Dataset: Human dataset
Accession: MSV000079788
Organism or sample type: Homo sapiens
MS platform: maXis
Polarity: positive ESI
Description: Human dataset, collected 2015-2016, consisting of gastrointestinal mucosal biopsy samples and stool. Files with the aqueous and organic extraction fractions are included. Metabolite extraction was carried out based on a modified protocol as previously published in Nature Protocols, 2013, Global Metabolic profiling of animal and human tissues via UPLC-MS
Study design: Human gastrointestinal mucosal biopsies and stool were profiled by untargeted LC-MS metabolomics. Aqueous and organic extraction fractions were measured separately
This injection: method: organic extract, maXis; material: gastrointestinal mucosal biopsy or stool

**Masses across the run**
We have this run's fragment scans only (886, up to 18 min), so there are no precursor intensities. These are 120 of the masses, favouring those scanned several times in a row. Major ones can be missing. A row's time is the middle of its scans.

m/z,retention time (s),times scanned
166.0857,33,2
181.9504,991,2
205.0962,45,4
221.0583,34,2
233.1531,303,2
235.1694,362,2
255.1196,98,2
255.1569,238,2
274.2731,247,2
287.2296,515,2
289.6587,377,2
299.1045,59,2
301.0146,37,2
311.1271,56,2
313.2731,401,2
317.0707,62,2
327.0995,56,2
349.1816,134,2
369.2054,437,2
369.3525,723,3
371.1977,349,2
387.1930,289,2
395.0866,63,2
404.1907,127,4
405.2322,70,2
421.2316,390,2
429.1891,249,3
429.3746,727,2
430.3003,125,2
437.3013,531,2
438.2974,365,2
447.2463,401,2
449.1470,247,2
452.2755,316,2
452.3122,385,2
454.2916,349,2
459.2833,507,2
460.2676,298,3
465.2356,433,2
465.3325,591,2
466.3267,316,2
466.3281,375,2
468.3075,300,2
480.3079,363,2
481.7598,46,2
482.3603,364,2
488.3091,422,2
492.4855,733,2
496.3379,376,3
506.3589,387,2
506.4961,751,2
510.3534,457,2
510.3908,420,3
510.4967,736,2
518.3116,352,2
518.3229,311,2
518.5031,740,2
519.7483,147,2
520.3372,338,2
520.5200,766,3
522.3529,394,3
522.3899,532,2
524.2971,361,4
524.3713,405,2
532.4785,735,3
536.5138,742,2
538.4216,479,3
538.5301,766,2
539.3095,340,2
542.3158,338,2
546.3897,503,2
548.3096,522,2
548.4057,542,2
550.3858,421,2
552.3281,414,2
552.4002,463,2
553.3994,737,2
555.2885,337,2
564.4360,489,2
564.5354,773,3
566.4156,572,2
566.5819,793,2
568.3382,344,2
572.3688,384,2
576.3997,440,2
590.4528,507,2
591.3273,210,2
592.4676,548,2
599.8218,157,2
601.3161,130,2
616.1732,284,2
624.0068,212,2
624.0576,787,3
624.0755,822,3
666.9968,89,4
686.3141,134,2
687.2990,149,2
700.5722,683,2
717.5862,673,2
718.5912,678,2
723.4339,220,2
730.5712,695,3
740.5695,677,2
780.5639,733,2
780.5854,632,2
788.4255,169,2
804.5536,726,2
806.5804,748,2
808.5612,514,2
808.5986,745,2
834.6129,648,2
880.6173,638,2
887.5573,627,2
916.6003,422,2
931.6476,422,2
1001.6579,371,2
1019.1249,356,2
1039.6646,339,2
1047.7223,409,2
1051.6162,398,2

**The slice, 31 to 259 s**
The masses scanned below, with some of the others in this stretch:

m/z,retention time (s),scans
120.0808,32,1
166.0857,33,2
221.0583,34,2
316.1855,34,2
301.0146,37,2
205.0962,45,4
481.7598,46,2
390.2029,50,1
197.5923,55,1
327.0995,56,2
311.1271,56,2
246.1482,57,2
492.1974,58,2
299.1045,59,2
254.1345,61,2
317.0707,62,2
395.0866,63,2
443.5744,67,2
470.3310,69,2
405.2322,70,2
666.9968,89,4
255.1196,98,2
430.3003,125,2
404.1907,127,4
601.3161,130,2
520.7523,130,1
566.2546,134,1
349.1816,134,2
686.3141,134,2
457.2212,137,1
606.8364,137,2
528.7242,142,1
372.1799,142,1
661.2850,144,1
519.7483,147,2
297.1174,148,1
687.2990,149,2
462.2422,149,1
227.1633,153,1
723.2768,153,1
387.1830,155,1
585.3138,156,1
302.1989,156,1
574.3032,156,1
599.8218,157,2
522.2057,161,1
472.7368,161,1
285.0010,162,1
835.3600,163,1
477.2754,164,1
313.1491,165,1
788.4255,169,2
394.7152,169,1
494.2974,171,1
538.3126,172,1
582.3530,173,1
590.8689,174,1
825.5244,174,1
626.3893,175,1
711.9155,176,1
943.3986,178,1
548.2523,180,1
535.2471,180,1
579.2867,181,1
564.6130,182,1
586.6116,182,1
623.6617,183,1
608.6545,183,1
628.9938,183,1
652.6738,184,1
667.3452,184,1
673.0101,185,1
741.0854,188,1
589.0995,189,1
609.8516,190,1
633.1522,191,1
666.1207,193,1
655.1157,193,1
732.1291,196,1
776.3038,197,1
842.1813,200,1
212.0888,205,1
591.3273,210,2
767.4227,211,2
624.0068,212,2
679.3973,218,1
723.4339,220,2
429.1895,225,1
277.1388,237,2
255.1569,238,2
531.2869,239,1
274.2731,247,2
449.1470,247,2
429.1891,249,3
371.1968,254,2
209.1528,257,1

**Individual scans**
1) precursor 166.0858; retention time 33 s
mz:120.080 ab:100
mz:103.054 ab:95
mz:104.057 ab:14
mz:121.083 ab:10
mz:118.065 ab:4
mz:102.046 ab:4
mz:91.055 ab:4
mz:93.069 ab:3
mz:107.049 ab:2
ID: [M+H]+ of C9H11NO2; best candidate, uncertain: Phenylalanine, NC(Cc1ccccc1)C(=O)O. Estimated probability 0.66.
Peak assignments: m/z 103.054 C8H7+ loss of CH5NO2; m/z 118.065 C8H8N+ loss of CH4O2; m/z 120.080 C8H10N+ loss of CH2O2
Structure candidates for C9H11NO2 [M+H]+, most likely first: Phenylalanine, NC(Cc1ccccc1)C(=O)O 66%; other 34%

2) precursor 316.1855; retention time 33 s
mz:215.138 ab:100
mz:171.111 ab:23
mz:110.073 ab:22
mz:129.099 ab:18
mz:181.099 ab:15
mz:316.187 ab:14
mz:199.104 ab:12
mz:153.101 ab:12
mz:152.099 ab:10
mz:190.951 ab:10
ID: Ion formula probably C14H26N3O5+. Estimated probability 0.52.
Peak assignments: m/z 153.101 C8H13N2O+; m/z 171.111 C8H15N2O2+; m/z 215.138 C10H19N2O3+; m/z 316.187 C14H26N3O5+ (precursor)

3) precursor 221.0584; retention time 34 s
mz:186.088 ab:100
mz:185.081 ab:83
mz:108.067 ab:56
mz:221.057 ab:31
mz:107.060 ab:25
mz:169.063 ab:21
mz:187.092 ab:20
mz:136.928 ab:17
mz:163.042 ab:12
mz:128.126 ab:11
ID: Ion C10H10ClN4+, likely [M+H]+ of C10H9ClN4; structure open. Estimated probability 0.76.
Peak assignments: m/z 107.060 C6H7N2+; m/z 108.067 C6H8N2+•; m/z 169.063 C10H7N3+•; m/z 185.081 C10H9N4+ loss of HCl; m/z 186.088 C10H10N4+•; m/z 221.057 C10H10ClN4+ (precursor)

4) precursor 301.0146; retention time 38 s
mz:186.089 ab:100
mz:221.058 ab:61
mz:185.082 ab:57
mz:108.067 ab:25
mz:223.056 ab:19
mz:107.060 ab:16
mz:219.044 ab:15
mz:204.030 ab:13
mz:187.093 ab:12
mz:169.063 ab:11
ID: Neutral losses: SO3 to 221.058. Candidate ion formulas, none certain: C10H10ClN4O3S+ 0.17.

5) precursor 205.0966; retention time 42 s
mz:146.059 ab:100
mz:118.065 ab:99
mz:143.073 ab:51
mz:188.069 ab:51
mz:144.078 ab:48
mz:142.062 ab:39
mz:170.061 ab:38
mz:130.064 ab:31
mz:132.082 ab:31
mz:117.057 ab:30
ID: Ion formula C11H13N2O2+; adduct and structure open.

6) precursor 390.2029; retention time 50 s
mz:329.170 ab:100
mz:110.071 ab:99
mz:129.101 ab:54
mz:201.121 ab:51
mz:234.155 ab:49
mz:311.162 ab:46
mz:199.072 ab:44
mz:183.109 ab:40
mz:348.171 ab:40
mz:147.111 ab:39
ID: Low-mass fragments fit 147.111 C6H15N2O2+, 110.071 C5H8N3+. Commonly read as 110.071 (histidine immonium), though other structures fit.

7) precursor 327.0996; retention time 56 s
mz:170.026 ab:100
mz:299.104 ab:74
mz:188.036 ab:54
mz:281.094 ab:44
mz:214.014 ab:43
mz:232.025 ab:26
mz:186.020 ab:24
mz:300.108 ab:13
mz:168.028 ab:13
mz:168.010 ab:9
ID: Neutral losses: CO to 299.104, CH2O2 to 281.094.

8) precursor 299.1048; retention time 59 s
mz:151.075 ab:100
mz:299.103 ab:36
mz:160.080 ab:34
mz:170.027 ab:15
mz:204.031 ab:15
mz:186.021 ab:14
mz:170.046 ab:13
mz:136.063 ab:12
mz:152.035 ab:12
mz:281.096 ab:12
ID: No annotation.

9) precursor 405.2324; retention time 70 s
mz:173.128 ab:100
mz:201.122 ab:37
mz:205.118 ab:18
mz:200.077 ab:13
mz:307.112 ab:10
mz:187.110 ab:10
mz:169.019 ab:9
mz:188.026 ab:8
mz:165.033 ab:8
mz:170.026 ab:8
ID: Ion formula probably C17H33N4O7+. Estimated probability 0.55.
Peak assignments: m/z 173.128 C8H17N2O2+; m/z 187.110 C13H15O+; m/z 201.122 C9H17N2O3+; m/z 205.118 C8H17N2O4+

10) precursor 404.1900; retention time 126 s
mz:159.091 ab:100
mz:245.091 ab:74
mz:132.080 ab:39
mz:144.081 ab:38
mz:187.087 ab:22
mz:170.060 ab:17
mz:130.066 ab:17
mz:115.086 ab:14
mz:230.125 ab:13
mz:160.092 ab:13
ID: Ion C19H26N5O5+, likely [M+H]+ of C19H25N5O5; structure open. Estimated probability 0.94.
Peak assignments: m/z 115.086 C5H11N2O+; m/z 132.080 C9H10N+; m/z 144.081 C10H10N+; m/z 159.091 C10H11N2+; m/z 170.060 C11H8NO+; m/z 245.091 C13H13N2O3+
Structure candidates for C19H25N5O5 [M+H]+, most likely first: CC(N)C(=O)NC(C)C(=O)NC(Cc1c[nH]c2ccccc12)C(=O)NCC(=O)O (in silico) 22%; other 78%

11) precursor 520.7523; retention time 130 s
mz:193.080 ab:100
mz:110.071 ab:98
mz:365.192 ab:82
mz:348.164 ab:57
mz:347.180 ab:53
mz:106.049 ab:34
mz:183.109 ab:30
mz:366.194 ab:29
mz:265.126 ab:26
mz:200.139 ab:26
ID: Low-mass fragments fit 106.049 C3H8NO3+.

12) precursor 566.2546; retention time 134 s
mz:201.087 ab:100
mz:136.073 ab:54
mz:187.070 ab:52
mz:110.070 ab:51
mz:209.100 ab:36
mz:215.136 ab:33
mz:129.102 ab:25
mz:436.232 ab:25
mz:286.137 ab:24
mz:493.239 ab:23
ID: Low-mass fragments fit 129.102 C6H13N2O+, 110.070 C5H8N3+. Commonly read as 110.070 (histidine immonium), though other structures fit.

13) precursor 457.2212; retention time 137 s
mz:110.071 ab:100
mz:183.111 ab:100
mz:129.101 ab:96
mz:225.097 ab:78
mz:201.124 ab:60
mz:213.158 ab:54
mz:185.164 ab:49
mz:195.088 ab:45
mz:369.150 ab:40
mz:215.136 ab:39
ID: No annotation.

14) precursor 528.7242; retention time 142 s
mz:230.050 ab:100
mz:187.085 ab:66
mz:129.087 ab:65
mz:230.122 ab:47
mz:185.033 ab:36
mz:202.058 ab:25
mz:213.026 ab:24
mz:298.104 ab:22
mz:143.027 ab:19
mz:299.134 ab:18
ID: Unassigned.

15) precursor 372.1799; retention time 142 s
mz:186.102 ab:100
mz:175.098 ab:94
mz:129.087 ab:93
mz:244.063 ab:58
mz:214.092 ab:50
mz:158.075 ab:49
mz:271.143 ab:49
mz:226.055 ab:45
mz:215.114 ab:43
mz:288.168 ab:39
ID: No confident match or formula.

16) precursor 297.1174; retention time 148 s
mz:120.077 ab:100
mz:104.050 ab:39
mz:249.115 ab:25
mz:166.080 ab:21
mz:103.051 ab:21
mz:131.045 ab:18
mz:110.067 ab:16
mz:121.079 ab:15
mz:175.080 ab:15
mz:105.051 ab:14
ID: Neutral losses: CH4S to 249.115. Low-mass fragments fit 104.050 C7H6N+.

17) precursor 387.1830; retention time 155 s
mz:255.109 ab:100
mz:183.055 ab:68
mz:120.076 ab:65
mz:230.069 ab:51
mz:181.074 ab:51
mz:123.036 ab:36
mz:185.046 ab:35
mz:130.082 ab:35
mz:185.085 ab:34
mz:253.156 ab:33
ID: No annotation.

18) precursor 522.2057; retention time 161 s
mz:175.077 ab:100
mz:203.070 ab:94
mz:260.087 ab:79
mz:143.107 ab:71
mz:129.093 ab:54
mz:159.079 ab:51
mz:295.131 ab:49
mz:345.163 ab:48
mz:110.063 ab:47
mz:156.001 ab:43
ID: Not annotated.

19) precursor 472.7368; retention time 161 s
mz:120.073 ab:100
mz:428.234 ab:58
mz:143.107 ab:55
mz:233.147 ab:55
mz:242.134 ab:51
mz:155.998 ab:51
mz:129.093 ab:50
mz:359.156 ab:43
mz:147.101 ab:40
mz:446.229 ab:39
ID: Low-mass fragments fit 147.101 C7H15O3+, 143.107 C8H15O2+.

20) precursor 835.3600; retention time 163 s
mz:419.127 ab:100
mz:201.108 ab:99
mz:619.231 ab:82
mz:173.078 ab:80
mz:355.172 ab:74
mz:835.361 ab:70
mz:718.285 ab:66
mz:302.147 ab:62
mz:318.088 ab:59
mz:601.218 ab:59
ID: Unknown.

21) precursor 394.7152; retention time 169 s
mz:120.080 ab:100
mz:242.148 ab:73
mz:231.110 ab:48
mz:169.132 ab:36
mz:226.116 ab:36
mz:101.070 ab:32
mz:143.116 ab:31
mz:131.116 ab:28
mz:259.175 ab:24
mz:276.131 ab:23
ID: Low-mass fragments fit 120.080 C8H10N+, 101.070 C4H9N2O+. Commonly read as 120.080 (phenylalanine immonium), though other structures fit.

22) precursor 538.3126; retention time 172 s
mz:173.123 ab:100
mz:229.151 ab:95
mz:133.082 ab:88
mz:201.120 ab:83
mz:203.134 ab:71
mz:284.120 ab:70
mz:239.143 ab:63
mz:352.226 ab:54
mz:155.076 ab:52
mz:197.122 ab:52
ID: Unknown.

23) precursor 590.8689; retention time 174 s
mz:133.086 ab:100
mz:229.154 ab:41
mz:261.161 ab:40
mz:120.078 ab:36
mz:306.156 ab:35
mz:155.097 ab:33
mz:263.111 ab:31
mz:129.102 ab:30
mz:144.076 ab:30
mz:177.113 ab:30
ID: Low-mass fragments fit 133.086 C6H13O3+. Commonly read as 133.086 (polyethylene glycol unit), though other structures fit.

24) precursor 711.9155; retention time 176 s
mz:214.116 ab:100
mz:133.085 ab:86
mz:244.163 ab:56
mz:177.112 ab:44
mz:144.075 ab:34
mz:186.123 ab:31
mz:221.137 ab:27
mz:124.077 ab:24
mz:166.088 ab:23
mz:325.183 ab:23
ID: Unknown.

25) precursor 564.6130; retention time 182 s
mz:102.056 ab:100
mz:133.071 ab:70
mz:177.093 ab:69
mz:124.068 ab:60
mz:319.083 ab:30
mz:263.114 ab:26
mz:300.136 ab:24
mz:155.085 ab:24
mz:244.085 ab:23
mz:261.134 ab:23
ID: Low-mass fragments fit 155.085 C12H11+.

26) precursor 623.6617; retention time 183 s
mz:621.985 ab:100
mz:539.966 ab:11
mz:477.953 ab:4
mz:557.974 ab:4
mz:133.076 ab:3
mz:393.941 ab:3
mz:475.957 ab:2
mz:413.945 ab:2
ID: Likely inorganic or metal-containing ion. Estimated probability 0.80.

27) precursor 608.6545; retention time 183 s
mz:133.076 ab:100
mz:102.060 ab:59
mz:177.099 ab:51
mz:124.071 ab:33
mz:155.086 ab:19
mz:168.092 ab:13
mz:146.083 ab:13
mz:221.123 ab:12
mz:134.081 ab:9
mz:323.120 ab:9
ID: Not annotated.

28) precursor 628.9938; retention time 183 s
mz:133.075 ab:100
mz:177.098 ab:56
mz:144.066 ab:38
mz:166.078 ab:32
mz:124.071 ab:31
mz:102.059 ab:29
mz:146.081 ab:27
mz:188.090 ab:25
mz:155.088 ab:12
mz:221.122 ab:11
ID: Low-mass fragments fit 146.081 C6H12NO3+, 133.075 C8H9N2+.

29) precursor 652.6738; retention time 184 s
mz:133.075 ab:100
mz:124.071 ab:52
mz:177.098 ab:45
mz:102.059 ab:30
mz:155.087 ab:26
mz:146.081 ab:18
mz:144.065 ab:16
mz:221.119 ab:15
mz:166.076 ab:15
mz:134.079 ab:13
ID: Low-mass fragments fit 146.081 C6H12NO3+, 144.065 C6H10NO3+, 133.075 C8H9N2+.

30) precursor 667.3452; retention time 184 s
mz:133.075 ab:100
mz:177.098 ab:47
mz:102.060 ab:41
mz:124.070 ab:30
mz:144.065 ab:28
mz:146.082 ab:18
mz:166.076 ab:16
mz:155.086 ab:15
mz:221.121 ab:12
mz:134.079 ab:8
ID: Low-mass fragments fit 155.086 C12H11+, 144.065 C6H10NO3+, 133.075 C8H9N2+.

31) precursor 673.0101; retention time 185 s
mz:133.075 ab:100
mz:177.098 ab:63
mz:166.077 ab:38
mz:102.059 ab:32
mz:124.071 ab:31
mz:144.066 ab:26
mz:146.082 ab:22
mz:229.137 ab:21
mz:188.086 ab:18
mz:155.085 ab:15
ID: Low-mass fragments fit 155.085 C12H11+, 144.066 C6H10NO3+, 133.075 C8H9N2+.

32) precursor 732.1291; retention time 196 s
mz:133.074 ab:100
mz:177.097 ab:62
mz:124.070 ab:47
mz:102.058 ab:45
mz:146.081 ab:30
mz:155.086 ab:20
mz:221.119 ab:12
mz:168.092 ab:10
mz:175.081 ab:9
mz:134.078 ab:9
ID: Low-mass fragments fit 155.086 C12H11+, 146.081 C6H12NO3+.

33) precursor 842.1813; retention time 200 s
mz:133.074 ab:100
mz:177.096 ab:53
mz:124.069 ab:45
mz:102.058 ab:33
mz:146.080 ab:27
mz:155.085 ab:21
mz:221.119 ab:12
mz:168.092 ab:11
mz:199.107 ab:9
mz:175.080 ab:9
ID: Low-mass fragments fit 155.085 C12H11+, 146.080 C6H12NO3+.

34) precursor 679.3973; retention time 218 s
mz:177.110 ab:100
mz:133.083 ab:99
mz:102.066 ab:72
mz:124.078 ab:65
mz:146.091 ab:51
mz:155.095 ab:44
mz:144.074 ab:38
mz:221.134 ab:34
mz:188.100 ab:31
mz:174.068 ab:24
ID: Low-mass fragments fit 146.091 C5H12N3O2+.

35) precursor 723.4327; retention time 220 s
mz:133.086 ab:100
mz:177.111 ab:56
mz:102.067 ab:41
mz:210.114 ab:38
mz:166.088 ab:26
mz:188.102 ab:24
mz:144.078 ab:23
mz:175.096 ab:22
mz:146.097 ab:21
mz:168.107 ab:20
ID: Ion formula probably C32H67O17+. A better scan would help confirm this. Some main peaks are unassigned, so the spectrum may be mixed.

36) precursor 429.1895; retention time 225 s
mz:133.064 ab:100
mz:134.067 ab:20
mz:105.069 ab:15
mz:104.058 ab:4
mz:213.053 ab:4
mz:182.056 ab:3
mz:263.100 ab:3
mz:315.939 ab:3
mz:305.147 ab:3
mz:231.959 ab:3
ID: Ion formula C24H29O7+; adduct and structure open. Estimated probability 0.93.
Peak assignments: m/z 105.069 C8H9+; m/z 133.064 C9H9O+; m/z 213.053 C13H9O3+

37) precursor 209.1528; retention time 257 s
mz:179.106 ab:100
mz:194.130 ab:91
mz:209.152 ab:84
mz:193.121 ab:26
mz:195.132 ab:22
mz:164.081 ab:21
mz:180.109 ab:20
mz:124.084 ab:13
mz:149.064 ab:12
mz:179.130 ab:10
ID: Ion formula C13H21O2+; adduct and structure open. Estimated probability 0.98.
Peak assignments: m/z 179.106 C11H15O2+ loss of C2H6; m/z 193.121 C12H17O2+ loss of CH4; m/z 194.130 C12H18O2+•; m/z 209.152 C13H21O2+ (precursor)

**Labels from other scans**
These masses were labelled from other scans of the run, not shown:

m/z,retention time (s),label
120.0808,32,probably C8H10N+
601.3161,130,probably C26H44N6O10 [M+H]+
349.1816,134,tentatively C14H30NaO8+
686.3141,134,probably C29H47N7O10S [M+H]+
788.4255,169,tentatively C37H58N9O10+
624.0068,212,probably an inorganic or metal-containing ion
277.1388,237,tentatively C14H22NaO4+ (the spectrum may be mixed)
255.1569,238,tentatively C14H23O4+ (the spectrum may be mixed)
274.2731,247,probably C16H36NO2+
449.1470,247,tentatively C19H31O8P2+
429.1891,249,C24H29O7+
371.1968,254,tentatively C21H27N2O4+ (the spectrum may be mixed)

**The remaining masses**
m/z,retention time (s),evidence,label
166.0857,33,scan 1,"tentatively Phenylalanine, C9H11NO2 [M+H]+"
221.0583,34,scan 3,probably C10H9ClN4 [M+H]+
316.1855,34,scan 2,tentatively C14H26N3O5+
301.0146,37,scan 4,not assigned
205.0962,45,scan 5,probably C11H13N2O2+
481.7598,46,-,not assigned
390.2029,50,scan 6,not assigned
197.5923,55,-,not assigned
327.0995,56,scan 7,not assigned
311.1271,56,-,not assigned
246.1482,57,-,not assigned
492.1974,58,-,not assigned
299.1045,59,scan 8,not assigned
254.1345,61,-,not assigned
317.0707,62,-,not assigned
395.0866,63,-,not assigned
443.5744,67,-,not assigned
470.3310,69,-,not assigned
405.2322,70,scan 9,tentatively C17H33N4O7+
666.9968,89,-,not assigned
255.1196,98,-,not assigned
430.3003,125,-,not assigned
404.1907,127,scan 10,probably C19H25N5O5 [M+H]+
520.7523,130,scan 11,not assigned
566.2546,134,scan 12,not assigned
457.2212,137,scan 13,not assigned
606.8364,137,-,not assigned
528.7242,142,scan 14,not assigned
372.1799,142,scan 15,not assigned
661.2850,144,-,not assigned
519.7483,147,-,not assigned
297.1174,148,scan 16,not assigned
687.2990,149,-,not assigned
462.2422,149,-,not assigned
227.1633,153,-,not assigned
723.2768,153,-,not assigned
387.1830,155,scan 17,not assigned
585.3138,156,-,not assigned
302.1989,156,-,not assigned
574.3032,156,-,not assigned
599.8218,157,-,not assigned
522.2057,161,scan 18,not assigned
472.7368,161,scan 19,not assigned
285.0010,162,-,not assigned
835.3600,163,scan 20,not assigned
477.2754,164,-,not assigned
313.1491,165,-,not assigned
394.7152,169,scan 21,not assigned
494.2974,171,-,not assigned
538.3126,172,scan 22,not assigned
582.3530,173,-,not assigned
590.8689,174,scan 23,not assigned
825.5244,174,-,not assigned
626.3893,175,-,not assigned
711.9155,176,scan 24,not assigned
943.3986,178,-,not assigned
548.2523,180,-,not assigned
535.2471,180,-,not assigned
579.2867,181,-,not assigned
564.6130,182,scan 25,not assigned
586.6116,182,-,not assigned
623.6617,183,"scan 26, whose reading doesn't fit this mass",not assigned
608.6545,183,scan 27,not assigned
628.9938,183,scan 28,not assigned
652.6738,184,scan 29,not assigned
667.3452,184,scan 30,not assigned
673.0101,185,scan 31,not assigned
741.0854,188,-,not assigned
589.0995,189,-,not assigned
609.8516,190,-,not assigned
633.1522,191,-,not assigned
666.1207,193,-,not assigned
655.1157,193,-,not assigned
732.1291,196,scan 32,not assigned
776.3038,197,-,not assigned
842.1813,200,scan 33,not assigned
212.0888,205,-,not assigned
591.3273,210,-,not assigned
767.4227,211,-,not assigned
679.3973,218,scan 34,not assigned
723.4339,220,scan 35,tentatively C32H67O17+ (the spectrum may be mixed)
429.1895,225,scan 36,C24H29O7+
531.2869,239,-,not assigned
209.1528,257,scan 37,C13H21O2+